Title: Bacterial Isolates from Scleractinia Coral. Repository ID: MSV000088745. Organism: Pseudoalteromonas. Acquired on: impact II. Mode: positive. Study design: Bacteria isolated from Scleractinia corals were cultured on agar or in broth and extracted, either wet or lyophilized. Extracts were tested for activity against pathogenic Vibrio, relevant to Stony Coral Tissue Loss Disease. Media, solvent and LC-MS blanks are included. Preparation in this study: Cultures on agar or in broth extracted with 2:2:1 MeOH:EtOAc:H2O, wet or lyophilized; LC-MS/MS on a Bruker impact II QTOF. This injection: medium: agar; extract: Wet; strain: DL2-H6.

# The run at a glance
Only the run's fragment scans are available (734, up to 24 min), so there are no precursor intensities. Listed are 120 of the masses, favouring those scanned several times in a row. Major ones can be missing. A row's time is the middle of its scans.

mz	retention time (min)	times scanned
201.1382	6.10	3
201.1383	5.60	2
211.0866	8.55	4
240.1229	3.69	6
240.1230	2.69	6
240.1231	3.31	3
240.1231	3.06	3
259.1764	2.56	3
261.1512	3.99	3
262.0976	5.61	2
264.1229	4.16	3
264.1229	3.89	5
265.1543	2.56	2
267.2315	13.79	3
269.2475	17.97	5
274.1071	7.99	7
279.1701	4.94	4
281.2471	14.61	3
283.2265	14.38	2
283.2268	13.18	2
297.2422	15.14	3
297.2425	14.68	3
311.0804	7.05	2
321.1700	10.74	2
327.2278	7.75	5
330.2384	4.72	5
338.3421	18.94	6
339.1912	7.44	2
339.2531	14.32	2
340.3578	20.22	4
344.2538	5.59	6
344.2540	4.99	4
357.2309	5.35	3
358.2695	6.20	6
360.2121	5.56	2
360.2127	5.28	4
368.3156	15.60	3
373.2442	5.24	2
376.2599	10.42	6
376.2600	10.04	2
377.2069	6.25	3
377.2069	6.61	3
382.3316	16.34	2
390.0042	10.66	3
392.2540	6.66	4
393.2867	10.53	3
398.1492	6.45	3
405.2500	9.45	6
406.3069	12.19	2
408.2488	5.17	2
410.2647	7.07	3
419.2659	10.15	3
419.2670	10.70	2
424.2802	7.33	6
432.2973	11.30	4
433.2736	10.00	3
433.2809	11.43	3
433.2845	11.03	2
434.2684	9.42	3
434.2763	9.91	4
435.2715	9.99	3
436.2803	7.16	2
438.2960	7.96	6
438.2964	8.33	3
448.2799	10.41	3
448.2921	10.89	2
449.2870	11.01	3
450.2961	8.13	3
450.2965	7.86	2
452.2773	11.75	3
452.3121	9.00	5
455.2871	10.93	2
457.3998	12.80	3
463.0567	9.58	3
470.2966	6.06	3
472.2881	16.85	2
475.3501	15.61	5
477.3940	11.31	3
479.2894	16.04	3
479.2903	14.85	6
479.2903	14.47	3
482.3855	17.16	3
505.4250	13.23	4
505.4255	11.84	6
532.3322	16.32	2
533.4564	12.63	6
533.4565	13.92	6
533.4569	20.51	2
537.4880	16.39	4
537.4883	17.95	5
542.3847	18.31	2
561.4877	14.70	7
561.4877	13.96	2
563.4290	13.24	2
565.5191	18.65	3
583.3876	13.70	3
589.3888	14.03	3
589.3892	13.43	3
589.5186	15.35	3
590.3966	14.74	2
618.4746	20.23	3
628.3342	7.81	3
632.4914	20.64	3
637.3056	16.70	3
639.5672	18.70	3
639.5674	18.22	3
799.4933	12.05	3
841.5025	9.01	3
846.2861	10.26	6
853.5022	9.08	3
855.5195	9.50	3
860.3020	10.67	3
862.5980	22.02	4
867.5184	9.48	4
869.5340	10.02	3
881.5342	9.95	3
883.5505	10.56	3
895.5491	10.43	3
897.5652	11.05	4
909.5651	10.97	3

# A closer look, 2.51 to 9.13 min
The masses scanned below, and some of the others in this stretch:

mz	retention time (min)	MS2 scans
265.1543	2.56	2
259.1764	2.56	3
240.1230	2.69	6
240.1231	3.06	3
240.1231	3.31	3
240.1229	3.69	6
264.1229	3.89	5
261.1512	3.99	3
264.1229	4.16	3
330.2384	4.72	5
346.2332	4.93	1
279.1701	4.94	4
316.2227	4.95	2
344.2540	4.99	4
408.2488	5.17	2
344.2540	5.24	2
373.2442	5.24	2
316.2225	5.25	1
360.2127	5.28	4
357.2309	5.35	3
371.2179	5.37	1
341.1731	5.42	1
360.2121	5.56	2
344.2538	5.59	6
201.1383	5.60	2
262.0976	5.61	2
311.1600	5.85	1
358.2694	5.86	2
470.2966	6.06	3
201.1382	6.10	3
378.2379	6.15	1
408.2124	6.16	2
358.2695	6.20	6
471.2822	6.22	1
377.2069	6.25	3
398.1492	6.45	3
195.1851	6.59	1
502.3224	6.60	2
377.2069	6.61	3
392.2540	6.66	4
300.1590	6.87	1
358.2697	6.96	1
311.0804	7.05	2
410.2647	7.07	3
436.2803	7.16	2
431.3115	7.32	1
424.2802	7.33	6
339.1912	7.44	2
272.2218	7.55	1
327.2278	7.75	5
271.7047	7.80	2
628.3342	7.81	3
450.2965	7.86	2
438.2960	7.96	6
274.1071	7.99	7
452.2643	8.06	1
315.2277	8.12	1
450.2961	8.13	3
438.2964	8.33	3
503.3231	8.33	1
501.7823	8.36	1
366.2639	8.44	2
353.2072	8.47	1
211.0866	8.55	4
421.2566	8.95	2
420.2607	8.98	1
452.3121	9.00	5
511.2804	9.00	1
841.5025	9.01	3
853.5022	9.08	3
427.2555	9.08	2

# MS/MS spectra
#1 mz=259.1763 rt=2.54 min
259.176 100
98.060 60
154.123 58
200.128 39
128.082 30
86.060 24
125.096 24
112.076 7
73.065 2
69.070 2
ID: Ion C11H23N4O3+, likely [M+H]+ of C11H22N4O3; structure open. Class: Carboxylic acids and derivatives.
Chance of each structure for C11H22N4O3 [M+H]+: CC(C)CC(NC(=O)CCCN=C(N)N)C(=O)O (in silico), p=20%; none of these, p=80%
Assigned peaks: m/z 259.176 C11H23N4O3+ (precursor); m/z 200.128 C10H18NO3+; m/z 154.123 C9H16NO+; m/z 128.082 C5H10N3O+; m/z 125.096 C8H13O+; m/z 112.076 C6H10NO+; m/z 98.060 C5H8NO+; m/z 86.060 C4H8NO+

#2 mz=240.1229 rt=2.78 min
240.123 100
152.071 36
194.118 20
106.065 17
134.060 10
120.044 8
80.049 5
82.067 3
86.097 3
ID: Ion C12H18NO4+, likely [M+H]+ of C12H17NO4; structure open.
Chance of each structure for C12H17NO4 [M+H]+: CC1=C(C(=O)O)C(C(C)C)C(C(=O)O)=C(C)N1, p=16%; CCCC1C(C(=O)O)=C(C)NC(C)=C1C(=O)O, p=10%; none of these, p=74%
Assigned peaks: m/z 240.123 C12H18NO4+ (precursor); m/z 194.118 C11H16NO2+; m/z 152.071 C8H10NO2+; m/z 134.060 C8H8NO+; m/z 120.044 C7H6NO+; m/z 106.065 C7H8N+; m/z 86.097 C5H12N+; m/z 80.049 C5H6N+

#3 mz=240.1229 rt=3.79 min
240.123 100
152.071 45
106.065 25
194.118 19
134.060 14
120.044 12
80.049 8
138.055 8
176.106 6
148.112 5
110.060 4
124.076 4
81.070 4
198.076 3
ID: Ion C12H18NO4+, likely [M+H]+ of C12H17NO4; structure open.
Chance of each structure for C12H17NO4 [M+H]+: CC1=C(C(=O)O)C(C(C)C)C(C(=O)O)=C(C)N1, p=16%; CCCC1C(C(=O)O)=C(C)NC(C)=C1C(=O)O, p=10%; none of these, p=74%
Assigned peaks: m/z 240.123 C12H18NO4+ (precursor); m/z 198.076 C9H12NO4+; m/z 194.118 C11H16NO2+; m/z 176.106 C11H14NO+; m/z 152.071 C8H10NO2+; m/z 148.112 C10H14N+; m/z 138.055 C7H8NO2+; m/z 134.060 C8H8NO+; m/z 124.076 C7H10NO+; m/z 120.044 C7H6NO+; m/z 110.060 C6H8NO+; m/z 106.065 C7H8N+; m/z 81.070 C6H9+; m/z 80.049 C5H6N+

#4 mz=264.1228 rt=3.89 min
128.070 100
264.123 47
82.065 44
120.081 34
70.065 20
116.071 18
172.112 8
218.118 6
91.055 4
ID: Ion C14H18NO4+, likely [M+H]+ of C14H17NO4; structure open.
Chance of each structure for C14H17NO4 [M+H]+: O=C(O)C(CN1CCCC1C(=O)O)c1ccccc1 (in silico), p=9%; O=C(O)C1CCCN1C(Cc1ccccc1)C(=O)O, p=4%; none of these, p=87%
Assigned peaks: m/z 264.123 C14H18NO4+ (precursor); m/z 218.118 C13H16NO2+; m/z 172.112 C12H14N+; m/z 128.070 C6H10NO2+; m/z 120.081 C8H10N+; m/z 116.071 C5H10NO2+; m/z 82.065 C5H8N+; m/z 70.065 C4H8N+

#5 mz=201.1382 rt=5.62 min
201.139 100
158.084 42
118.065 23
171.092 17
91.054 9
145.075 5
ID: Ion C13H17N2+, likely [M+H]+ of C13H16N2; structure open.
Chance of each structure for C13H16N2 [M+H]+: 2-butyl-5-phenyl-1H-imidazole, CCCCc1ncc(-c2ccccc2)[nH]1, p=28%; 2-(2-methylpropyl)-5-phenyl-1H-imidazole, CC(C)Cc1ncc(-c2ccccc2)[nH]1, p=4%; 2-butan-2-yl-5-phenyl-1H-imidazole, CCC(C)c1ncc(-c2ccccc2)[nH]1, p=3%; none of these, p=65%
Assigned peaks: m/z 201.139 C13H17N2+ (precursor); m/z 171.092 C11H11N2+; m/z 158.084 C10H10N2+•; m/z 145.075 C9H9N2+; m/z 118.065 C8H8N+; m/z 91.054 C7H7+

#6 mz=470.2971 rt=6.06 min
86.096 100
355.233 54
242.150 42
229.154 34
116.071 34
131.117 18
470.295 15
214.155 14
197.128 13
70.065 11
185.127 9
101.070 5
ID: Ion C22H40N5O6+, likely [M+H]+ of C22H39N5O6; structure open.
Assigned peaks: m/z 470.295 C22H40N5O6+ (precursor); m/z 355.233 C17H31N4O4+; m/z 242.150 C11H20N3O3+; m/z 229.154 C11H21N2O3+; m/z 214.155 C10H20N3O2+; m/z 197.128 C10H17N2O2+; m/z 131.117 C6H15N2O+; m/z 116.071 C5H10NO2+; m/z 86.096 C5H12N+; m/z 70.065 C4H8N+

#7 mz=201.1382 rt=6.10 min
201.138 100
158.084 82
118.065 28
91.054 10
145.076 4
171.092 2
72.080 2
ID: Ion C13H17N2+, likely [M+H]+ of C13H16N2; structure open.
Chance of each structure for C13H16N2 [M+H]+: 2-butyl-5-phenyl-1H-imidazole, CCCCc1ncc(-c2ccccc2)[nH]1, p=42%; 2-(2-methylpropyl)-5-phenyl-1H-imidazole, CC(C)Cc1ncc(-c2ccccc2)[nH]1, p=4%; 2-butan-2-yl-5-phenyl-1H-imidazole, CCC(C)c1ncc(-c2ccccc2)[nH]1, p=3%; none of these, p=51%
Assigned peaks: m/z 201.138 C13H17N2+ (precursor); m/z 158.084 C10H10N2+•; m/z 145.076 C9H9N2+; m/z 118.065 C8H8N+; m/z 91.054 C7H7+

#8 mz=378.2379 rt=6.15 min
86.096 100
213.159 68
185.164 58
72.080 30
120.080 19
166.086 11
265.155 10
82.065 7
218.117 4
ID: Ion C20H32N3O4+, likely [M+H]+ of C20H31N3O4; structure open. Class: Polypeptides.
Chance of each structure for C20H31N3O4 [M+H]+: Ile-Val-Phe, CCC(C)C(N)C(=O)NC(C(=O)NC(Cc1ccccc1)C(=O)O)C(C)C, p=44%; Leu-Val-Phe, CC(C)CC(N)C(=O)NC(C(=O)NC(Cc1ccccc1)C(=O)O)C(C)C, p=4%; Val-Ile-Phe, CCC(C)C(NC(=O)C(N)C(C)C)C(=O)NC(Cc1ccccc1)C(=O)O, p=3%; none of these, p=49%
Assigned peaks: m/z 265.155 C14H21N2O3+; m/z 213.159 C11H21N2O2+; m/z 185.164 C10H21N2O+; m/z 166.086 C9H12NO2+; m/z 120.080 C8H10N+; m/z 86.096 C5H12N+; m/z 82.065 C5H8N+; m/z 72.080 C4H10N+

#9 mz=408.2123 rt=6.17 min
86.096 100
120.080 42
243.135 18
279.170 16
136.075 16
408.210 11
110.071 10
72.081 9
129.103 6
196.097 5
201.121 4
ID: Ion C20H30N3O6+, likely [M+H]+ of C20H29N3O6; structure open.
Chance of each structure for C20H29N3O6 [M+H]+: CC(C)CC(NC(=O)CCC(N)C(=O)O)C(=O)NC(Cc1ccccc1)C(=O)O (in silico), p=20%; CCC(C)C(NC(=O)CCC(N)C(=O)O)C(=O)NC(Cc1ccccc1)C(=O)O, p=12%; none of these, p=68%
Assigned peaks: m/z 408.210 C20H30N3O6+ (precursor); m/z 279.170 C15H23N2O3+; m/z 243.135 C11H19N2O4+; m/z 196.097 C10H14NO3+; m/z 136.075 C8H10NO+; m/z 129.103 C6H13N2O+; m/z 120.080 C8H10N+; m/z 110.071 C5H8N3+; m/z 86.096 C5H12N+; m/z 72.081 C4H10N+

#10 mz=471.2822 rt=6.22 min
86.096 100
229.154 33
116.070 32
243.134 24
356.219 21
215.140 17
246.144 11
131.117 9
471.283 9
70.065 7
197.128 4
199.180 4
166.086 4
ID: Ion C22H39N4O7+, likely [M+H]+ of C22H38N4O7; structure open.
Assigned peaks: m/z 471.283 C22H39N4O7+ (precursor); m/z 356.219 C17H30N3O5+; m/z 246.144 C10H20N3O4+; m/z 243.134 C11H19N2O4+; m/z 229.154 C11H21N2O3+; m/z 215.140 C10H19N2O3+; m/z 199.180 C11H23N2O+; m/z 197.128 C10H17N2O2+; m/z 166.086 C9H12NO2+; m/z 131.117 C6H15N2O+; m/z 116.070 C5H10NO2+; m/z 86.096 C5H12N+; m/z 70.065 C4H8N+

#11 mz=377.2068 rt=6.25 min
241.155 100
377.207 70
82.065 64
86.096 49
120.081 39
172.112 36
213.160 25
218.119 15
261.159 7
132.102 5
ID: Ion C20H29N2O5+, likely [M+H]+ of C20H28N2O5; structure open.
Assigned peaks: m/z 377.207 C20H29N2O5+ (precursor); m/z 261.159 C15H21N2O2+; m/z 241.155 C12H21N2O3+; m/z 213.160 C11H21N2O2+; m/z 172.112 C12H14N+; m/z 132.102 C6H14NO2+; m/z 120.081 C8H10N+; m/z 86.096 C5H12N+; m/z 82.065 C5H8N+

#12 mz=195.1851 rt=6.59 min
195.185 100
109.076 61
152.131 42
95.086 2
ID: Composition C12H23N2+; not identified further. Class: Azoles.
Assigned peaks: m/z 195.185 C12H23N2+ (precursor); m/z 109.076 C6H9N2+

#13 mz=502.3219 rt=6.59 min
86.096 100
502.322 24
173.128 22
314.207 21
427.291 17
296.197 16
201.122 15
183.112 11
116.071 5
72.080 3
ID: Ion C23H44N5O7+, likely [M+H]+ of C23H43N5O7; structure open. Class: Polypeptides.
Assigned peaks: m/z 502.322 C23H44N5O7+ (precursor); m/z 427.291 C21H39N4O5+; m/z 314.207 C15H28N3O4+; m/z 296.197 C15H26N3O3+; m/z 201.122 C9H17N2O3+; m/z 183.112 C9H15N2O2+; m/z 173.128 C8H17N2O2+; m/z 116.071 C5H10NO2+; m/z 86.096 C5H12N+

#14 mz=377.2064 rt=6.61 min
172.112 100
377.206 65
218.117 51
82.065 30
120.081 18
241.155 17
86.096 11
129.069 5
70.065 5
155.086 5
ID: Ion C20H29N2O5+, likely [M+H]+ of C20H28N2O5; structure open. Class: Carboxylic acids and derivatives.
Assigned peaks: m/z 377.206 C20H29N2O5+ (precursor); m/z 241.155 C12H21N2O3+; m/z 218.117 C13H16NO2+; m/z 172.112 C12H14N+; m/z 155.086 C12H11+; m/z 129.069 C10H9+; m/z 120.081 C8H10N+; m/z 86.096 C5H12N+; m/z 82.065 C5H8N+; m/z 70.065 C4H8N+

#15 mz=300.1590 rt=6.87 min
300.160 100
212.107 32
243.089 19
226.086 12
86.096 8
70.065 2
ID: Composition C18H22NO3+; not identified further.
Assigned peaks: m/z 300.160 C18H22NO3+ (precursor); m/z 243.089 C14H13NO3+•; m/z 226.086 C14H12NO2+; m/z 212.107 C14H14NO+; m/z 86.096 C5H12N+; m/z 70.065 C4H8N+

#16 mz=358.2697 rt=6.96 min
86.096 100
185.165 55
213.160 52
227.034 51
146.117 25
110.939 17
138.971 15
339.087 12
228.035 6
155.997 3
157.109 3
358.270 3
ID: Ion C18H36N3O4+, likely [M+H]+ of C18H35N3O4; structure open.
Assigned peaks: m/z 358.270 C18H36N3O4+ (precursor); m/z 213.160 C11H21N2O2+; m/z 185.165 C10H21N2O+; m/z 146.117 C7H16NO2+; m/z 86.096 C5H12N+

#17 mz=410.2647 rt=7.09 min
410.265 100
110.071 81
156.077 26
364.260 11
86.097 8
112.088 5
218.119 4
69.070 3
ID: Ion C21H36N3O5+, likely [M+H]+ of C21H35N3O5; structure open.
Chance of each structure for C21H35N3O5 [M+H]+: O=C(O)CCCCCCCCCCCCCC(=O)NC(Cc1cnc[nH]1)C(=O)O (in silico), p=21%; none of these, p=79%
Assigned peaks: m/z 410.265 C21H36N3O5+ (precursor); m/z 364.260 C20H34N3O3+; m/z 156.077 C6H10N3O2+; m/z 112.088 C5H10N3+; m/z 110.071 C5H8N3+; m/z 86.097 C5H12N+

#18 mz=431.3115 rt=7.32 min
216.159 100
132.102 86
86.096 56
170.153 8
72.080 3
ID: Composition C22H43N2O6+; not identified further.
Assigned peaks: m/z 216.159 C11H22NO3+; m/z 170.153 C10H20NO+; m/z 132.102 C6H14NO2+; m/z 86.096 C5H12N+

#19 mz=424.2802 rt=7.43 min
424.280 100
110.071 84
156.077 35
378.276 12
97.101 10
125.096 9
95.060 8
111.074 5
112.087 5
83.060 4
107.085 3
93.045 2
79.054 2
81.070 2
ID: Ion C22H38N3O5+, likely [M+H]+ of C22H37N3O5; structure open.
Chance of each structure for C22H37N3O5 [M+H]+: O=C(O)CCCCCCCCCCCCCCC(=O)NC(Cc1cnc[nH]1)C(=O)O (in silico), p=13%; CCCCCCCC(=O)OCCCCCCCC(=O)NC(Cc1cnc[nH]1)C(=O)O (in silico), p=3%; none of these, p=84%
Assigned peaks: m/z 424.280 C22H38N3O5+ (precursor); m/z 378.276 C21H36N3O3+; m/z 156.077 C6H10N3O2+; m/z 125.096 C8H13O+; m/z 112.087 C5H10N3+; m/z 110.071 C5H8N3+; m/z 97.101 C7H13+; m/z 95.060 C5H7N2+; m/z 83.060 C4H7N2+

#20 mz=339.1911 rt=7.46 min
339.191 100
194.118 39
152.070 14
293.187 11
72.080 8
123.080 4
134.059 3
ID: Ion C17H27N2O5+, likely [M+H]+ of C17H26N2O5; structure open. Class: Carboxylic acids and derivatives.
Assigned peaks: m/z 339.191 C17H27N2O5+ (precursor); m/z 293.187 C16H25N2O3+; m/z 194.118 C11H16NO2+; m/z 152.070 C8H10NO2+; m/z 123.080 C8H11O+; m/z 72.080 C4H10N+

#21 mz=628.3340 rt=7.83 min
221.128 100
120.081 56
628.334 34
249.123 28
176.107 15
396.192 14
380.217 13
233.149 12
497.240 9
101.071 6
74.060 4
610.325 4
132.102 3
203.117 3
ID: Ion C32H46N5O8+, likely [M+H]+ of C32H45N5O8; structure open.
Chance of each structure for C32H45N5O8 [M+H]+: CC(C)CC(NC(=O)C(NC(=O)C(Cc1ccccc1)NC(=O)C(Cc1ccccc1)NC(=O)C(N)C(C)O)C(C)O)C(=O)O (in silico), p=9%; CCC(C)C(NC(=O)C(NC(=O)C(Cc1ccccc1)NC(=O)C(Cc1ccccc1)NC(=O)C(N)C(C)O)C(C)O)C(=O)O (in silico), p=8%; none of these, p=83%
Assigned peaks: m/z 628.334 C32H46N5O8+ (precursor); m/z 396.192 C22H26N3O4+; m/z 380.217 C19H30N3O5+; m/z 249.123 C13H17N2O3+; m/z 233.149 C10H21N2O4+; m/z 221.128 C12H17N2O2+; m/z 176.107 C11H14NO+; m/z 120.081 C8H10N+; m/z 101.071 C4H9N2O+; m/z 74.060 C3H8NO+

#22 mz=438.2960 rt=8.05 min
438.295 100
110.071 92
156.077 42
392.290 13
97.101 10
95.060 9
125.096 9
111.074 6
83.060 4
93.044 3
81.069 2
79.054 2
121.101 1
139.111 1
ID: Ion C23H40N3O5+, likely [M+H]+ of C23H39N3O5; structure open. Class: Carboxylic acids and derivatives.
Chance of each structure for C23H39N3O5 [M+H]+: O=C(O)CCCCCCCCCCCCCCCC(=O)NC(Cc1cnc[nH]1)C(=O)O (in silico), p=12%; CCCCCCCCOC(=O)CCCCCCCC(=O)NC(Cc1cnc[nH]1)C(=O)O (in silico), p=4%; none of these, p=84%
Assigned peaks: m/z 438.295 C23H40N3O5+ (precursor); m/z 392.290 C22H38N3O3+; m/z 156.077 C6H10N3O2+; m/z 125.096 C8H13O+; m/z 110.071 C5H8N3+; m/z 97.101 C7H13+; m/z 95.060 C5H7N2+; m/z 83.060 C4H7N2+

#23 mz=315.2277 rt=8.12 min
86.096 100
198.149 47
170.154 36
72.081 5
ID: Ion C16H31N2O4+, likely [M+H]+ of C16H30N2O4; structure open.
Assigned peaks: m/z 198.149 C11H20NO2+; m/z 170.154 C10H20NO+; m/z 86.096 C5H12N+; m/z 72.081 C4H10N+

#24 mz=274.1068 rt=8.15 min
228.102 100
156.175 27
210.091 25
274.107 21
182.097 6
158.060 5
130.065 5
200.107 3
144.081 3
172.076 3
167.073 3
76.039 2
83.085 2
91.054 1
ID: Ion C15H16NO4+, likely [M+H]+ of C15H15NO4; structure open.
Chance of each structure for C15H15NO4 [M+H]+: 2-(1-ethyl-4-oxo-9H-pyrano[3,4-b]indol-1-yl)acetic acid, CCC1(CC(=O)O)OCC(=O)c2c1[nH]c1ccccc21, p=17%; none of these, p=83%
Assigned peaks: m/z 274.107 C15H16NO4+ (precursor); m/z 228.102 C14H14NO2+; m/z 210.091 C14H12NO+; m/z 182.097 C13H12N+; m/z 158.060 C10H8NO+; m/z 130.065 C9H8N+

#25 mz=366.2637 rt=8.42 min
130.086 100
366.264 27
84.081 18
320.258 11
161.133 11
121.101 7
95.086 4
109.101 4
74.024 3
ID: Ion C21H36NO4+, likely [M+H]+ of C21H35NO4; structure open.
Assigned peaks: m/z 366.264 C21H36NO4+ (precursor); m/z 320.258 C20H34NO2+; m/z 161.133 C12H17+; m/z 130.086 C6H12NO2+; m/z 121.101 C9H13+; m/z 95.086 C7H11+; m/z 84.081 C5H10N+

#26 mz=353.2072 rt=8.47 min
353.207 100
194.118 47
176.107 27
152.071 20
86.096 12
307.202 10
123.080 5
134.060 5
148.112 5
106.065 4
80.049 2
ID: Ion C18H29N2O5+, likely [M+H]+ of C18H28N2O5; structure open.
Assigned peaks: m/z 353.207 C18H29N2O5+ (precursor); m/z 307.202 C17H27N2O3+; m/z 194.118 C11H16NO2+; m/z 176.107 C11H14NO+; m/z 152.071 C8H10NO2+; m/z 148.112 C10H14N+; m/z 134.060 C8H8NO+; m/z 123.080 C8H11O+; m/z 106.065 C7H8N+; m/z 86.096 C5H12N+

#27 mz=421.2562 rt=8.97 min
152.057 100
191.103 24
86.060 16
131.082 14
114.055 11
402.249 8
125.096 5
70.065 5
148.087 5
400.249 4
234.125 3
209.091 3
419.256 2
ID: Fragments with one fitting formula: 114.055 C5H8NO2+, 86.060 C4H8NO+, 70.065 C4H8N+.

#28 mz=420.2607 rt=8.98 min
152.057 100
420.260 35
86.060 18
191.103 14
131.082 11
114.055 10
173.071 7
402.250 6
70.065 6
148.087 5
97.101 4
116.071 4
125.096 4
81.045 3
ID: Ion C21H34N5O4+, likely [M+H]+ of C21H33N5O4; structure open. Class: Imidazopyrimidines.
Chance of each structure for C21H33N5O4 [M+H]+: O=C(O)CCCCCCCCCCCCCCC(=O)Nc1nc2[nH]cnc2c(=O)[nH]1 (in silico), p=23%; none of these, p=77%
Assigned peaks: m/z 420.260 C21H34N5O4+ (precursor); m/z 402.250 C21H32N5O3+; m/z 191.103 C7H15N2O4+; m/z 173.071 C10H9N2O+; m/z 152.057 C5H6N5O+; m/z 148.087 C8H10N3+; m/z 131.082 C5H11N2O2+; m/z 116.071 C5H10NO2+; m/z 114.055 C5H8NO2+; m/z 97.101 C7H13+; m/z 86.060 C4H8NO+; m/z 70.065 C4H8N+

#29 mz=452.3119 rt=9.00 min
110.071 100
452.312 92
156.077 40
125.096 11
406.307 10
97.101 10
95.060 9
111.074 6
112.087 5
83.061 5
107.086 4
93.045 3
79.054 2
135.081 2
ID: Ion C24H42N3O5+, likely [M+H]+ of C24H41N3O5; structure open.
Chance of each structure for C24H41N3O5 [M+H]+: O=C(O)CCCCCCCCCCCCCCCCC(=O)NC(Cc1cnc[nH]1)C(=O)O (in silico), p=9%; O=C(CCCCCCCC1OC1CCCCCCCCO)NC(Cc1cnc[nH]1)C(=O)O (in silico), p=5%; none of these, p=86%
Assigned peaks: m/z 452.312 C24H42N3O5+ (precursor); m/z 406.307 C23H40N3O3+; m/z 156.077 C6H10N3O2+; m/z 125.096 C8H13O+; m/z 112.087 C5H10N3+; m/z 110.071 C5H8N3+; m/z 97.101 C7H13+; m/z 95.060 C5H7N2+; m/z 83.061 C4H7N2+

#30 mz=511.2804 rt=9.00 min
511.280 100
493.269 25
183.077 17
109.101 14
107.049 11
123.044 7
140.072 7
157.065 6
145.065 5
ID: Tentative composition C29H39N2O6+.
Chance of each structure for C29H38N2O6 [M+H]+: 10-epi-FI-2, CCC1CC2CC3C4CC=CC(=O)NCCCC5NC(=O)C(=C(O)C=CC4CC(=O)C3C2(O)C1C)C5=O, p=20%; none of these, p=80%
Assigned peaks: m/z 511.280 C29H39N2O6+ (precursor); m/z 493.269 C29H37N2O5+; m/z 183.077 C8H11N2O3+; m/z 157.065 C11H9O+; m/z 145.065 C10H9O+; m/z 123.044 C7H7O2+; m/z 109.101 C8H13+; m/z 107.049 C7H7O+

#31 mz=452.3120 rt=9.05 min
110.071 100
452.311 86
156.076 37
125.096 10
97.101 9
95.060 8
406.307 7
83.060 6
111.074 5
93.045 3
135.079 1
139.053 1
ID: Ion C24H42N3O5+, likely [M+H]+ of C24H41N3O5; structure open.
Chance of each structure for C24H41N3O5 [M+H]+: O=C(O)CCCCCCCCCCCCCCCCC(=O)NC(Cc1cnc[nH]1)C(=O)O (in silico), p=12%; O=C(CCCCCCCC1OC1CCCCCCCCO)NC(Cc1cnc[nH]1)C(=O)O (in silico), p=4%; none of these, p=84%
Assigned peaks: m/z 452.311 C24H42N3O5+ (precursor); m/z 406.307 C23H40N3O3+; m/z 156.076 C6H10N3O2+; m/z 125.096 C8H13O+; m/z 110.071 C5H8N3+; m/z 97.101 C7H13+; m/z 95.060 C5H7N2+; m/z 83.060 C4H7N2+

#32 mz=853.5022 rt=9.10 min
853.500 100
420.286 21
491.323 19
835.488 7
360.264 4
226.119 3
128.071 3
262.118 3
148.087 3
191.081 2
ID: Losses from the precursor: H2O to 835.488. Fragments with one fitting formula: 148.087 C8H10N3+.

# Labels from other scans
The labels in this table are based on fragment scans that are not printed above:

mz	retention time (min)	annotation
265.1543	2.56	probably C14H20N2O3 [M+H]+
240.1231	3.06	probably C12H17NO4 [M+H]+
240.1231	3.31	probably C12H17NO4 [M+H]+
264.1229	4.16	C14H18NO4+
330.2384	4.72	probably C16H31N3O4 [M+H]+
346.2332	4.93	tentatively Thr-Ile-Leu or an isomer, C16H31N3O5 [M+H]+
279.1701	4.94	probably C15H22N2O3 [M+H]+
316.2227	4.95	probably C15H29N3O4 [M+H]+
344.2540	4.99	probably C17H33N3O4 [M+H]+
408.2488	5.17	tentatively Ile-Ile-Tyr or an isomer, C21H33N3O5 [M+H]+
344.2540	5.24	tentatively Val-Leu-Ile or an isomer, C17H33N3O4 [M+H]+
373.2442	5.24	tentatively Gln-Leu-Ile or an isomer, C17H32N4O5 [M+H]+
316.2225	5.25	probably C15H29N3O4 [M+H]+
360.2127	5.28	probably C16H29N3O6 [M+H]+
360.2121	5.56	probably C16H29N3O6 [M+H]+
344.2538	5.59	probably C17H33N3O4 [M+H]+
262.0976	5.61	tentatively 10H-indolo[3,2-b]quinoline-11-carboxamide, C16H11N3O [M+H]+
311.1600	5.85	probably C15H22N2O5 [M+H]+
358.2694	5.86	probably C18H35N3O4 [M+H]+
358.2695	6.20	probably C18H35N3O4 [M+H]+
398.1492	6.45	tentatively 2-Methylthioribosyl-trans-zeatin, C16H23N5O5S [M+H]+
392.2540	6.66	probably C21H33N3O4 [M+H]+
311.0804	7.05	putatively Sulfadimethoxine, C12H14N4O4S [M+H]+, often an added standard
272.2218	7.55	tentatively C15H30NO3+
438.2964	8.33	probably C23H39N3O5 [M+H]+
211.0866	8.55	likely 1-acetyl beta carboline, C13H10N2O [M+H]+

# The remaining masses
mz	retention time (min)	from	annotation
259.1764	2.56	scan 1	probably C11H22N4O3 [M+H]+
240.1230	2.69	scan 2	probably C12H17NO4 [M+H]+
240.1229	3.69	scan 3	probably C12H17NO4 [M+H]+
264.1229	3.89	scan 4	probably C14H17NO4 [M+H]+
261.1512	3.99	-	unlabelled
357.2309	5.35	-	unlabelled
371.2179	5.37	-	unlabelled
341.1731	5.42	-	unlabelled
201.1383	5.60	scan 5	probably C13H16N2 [M+H]+
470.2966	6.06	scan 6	probably C22H39N5O6 [M+H]+
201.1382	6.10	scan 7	probably C13H16N2 [M+H]+
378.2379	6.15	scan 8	probably C20H31N3O4 [M+H]+
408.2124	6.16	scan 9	probably C20H29N3O6 [M+H]+
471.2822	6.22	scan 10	probably C22H38N4O7 [M+H]+
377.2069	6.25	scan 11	probably C20H28N2O5 [M+H]+
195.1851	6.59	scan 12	C12H23N2+
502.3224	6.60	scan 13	probably C23H43N5O7 [M+H]+
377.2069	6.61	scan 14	probably C20H28N2O5 [M+H]+
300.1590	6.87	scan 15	C18H22NO3+
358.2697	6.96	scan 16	probably C18H35N3O4 [M+H]+
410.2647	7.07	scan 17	probably C21H35N3O5 [M+H]+
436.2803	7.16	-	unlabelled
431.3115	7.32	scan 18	C22H43N2O6+
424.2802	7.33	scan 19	probably C22H37N3O5 [M+H]+
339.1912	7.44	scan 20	probably C17H26N2O5 [M+H]+
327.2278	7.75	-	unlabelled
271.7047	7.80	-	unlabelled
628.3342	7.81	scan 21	probably C32H45N5O8 [M+H]+
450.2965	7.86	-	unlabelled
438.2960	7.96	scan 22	probably C23H39N3O5 [M+H]+
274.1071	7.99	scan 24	probably C15H15NO4 [M+H]+
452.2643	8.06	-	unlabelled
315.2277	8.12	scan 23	probably C16H30N2O4 [M+H]+
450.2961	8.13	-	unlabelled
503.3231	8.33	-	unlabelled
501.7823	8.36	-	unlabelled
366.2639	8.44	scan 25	probably C21H35NO4 [M+H]+
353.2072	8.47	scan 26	probably C18H28N2O5 [M+H]+
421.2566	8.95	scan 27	unlabelled
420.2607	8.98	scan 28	probably C21H33N5O4 [M+H]+
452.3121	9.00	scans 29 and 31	probably C24H41N3O5 [M+H]+
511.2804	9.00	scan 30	tentatively C29H39N2O6+
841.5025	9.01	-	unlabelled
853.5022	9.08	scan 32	unlabelled
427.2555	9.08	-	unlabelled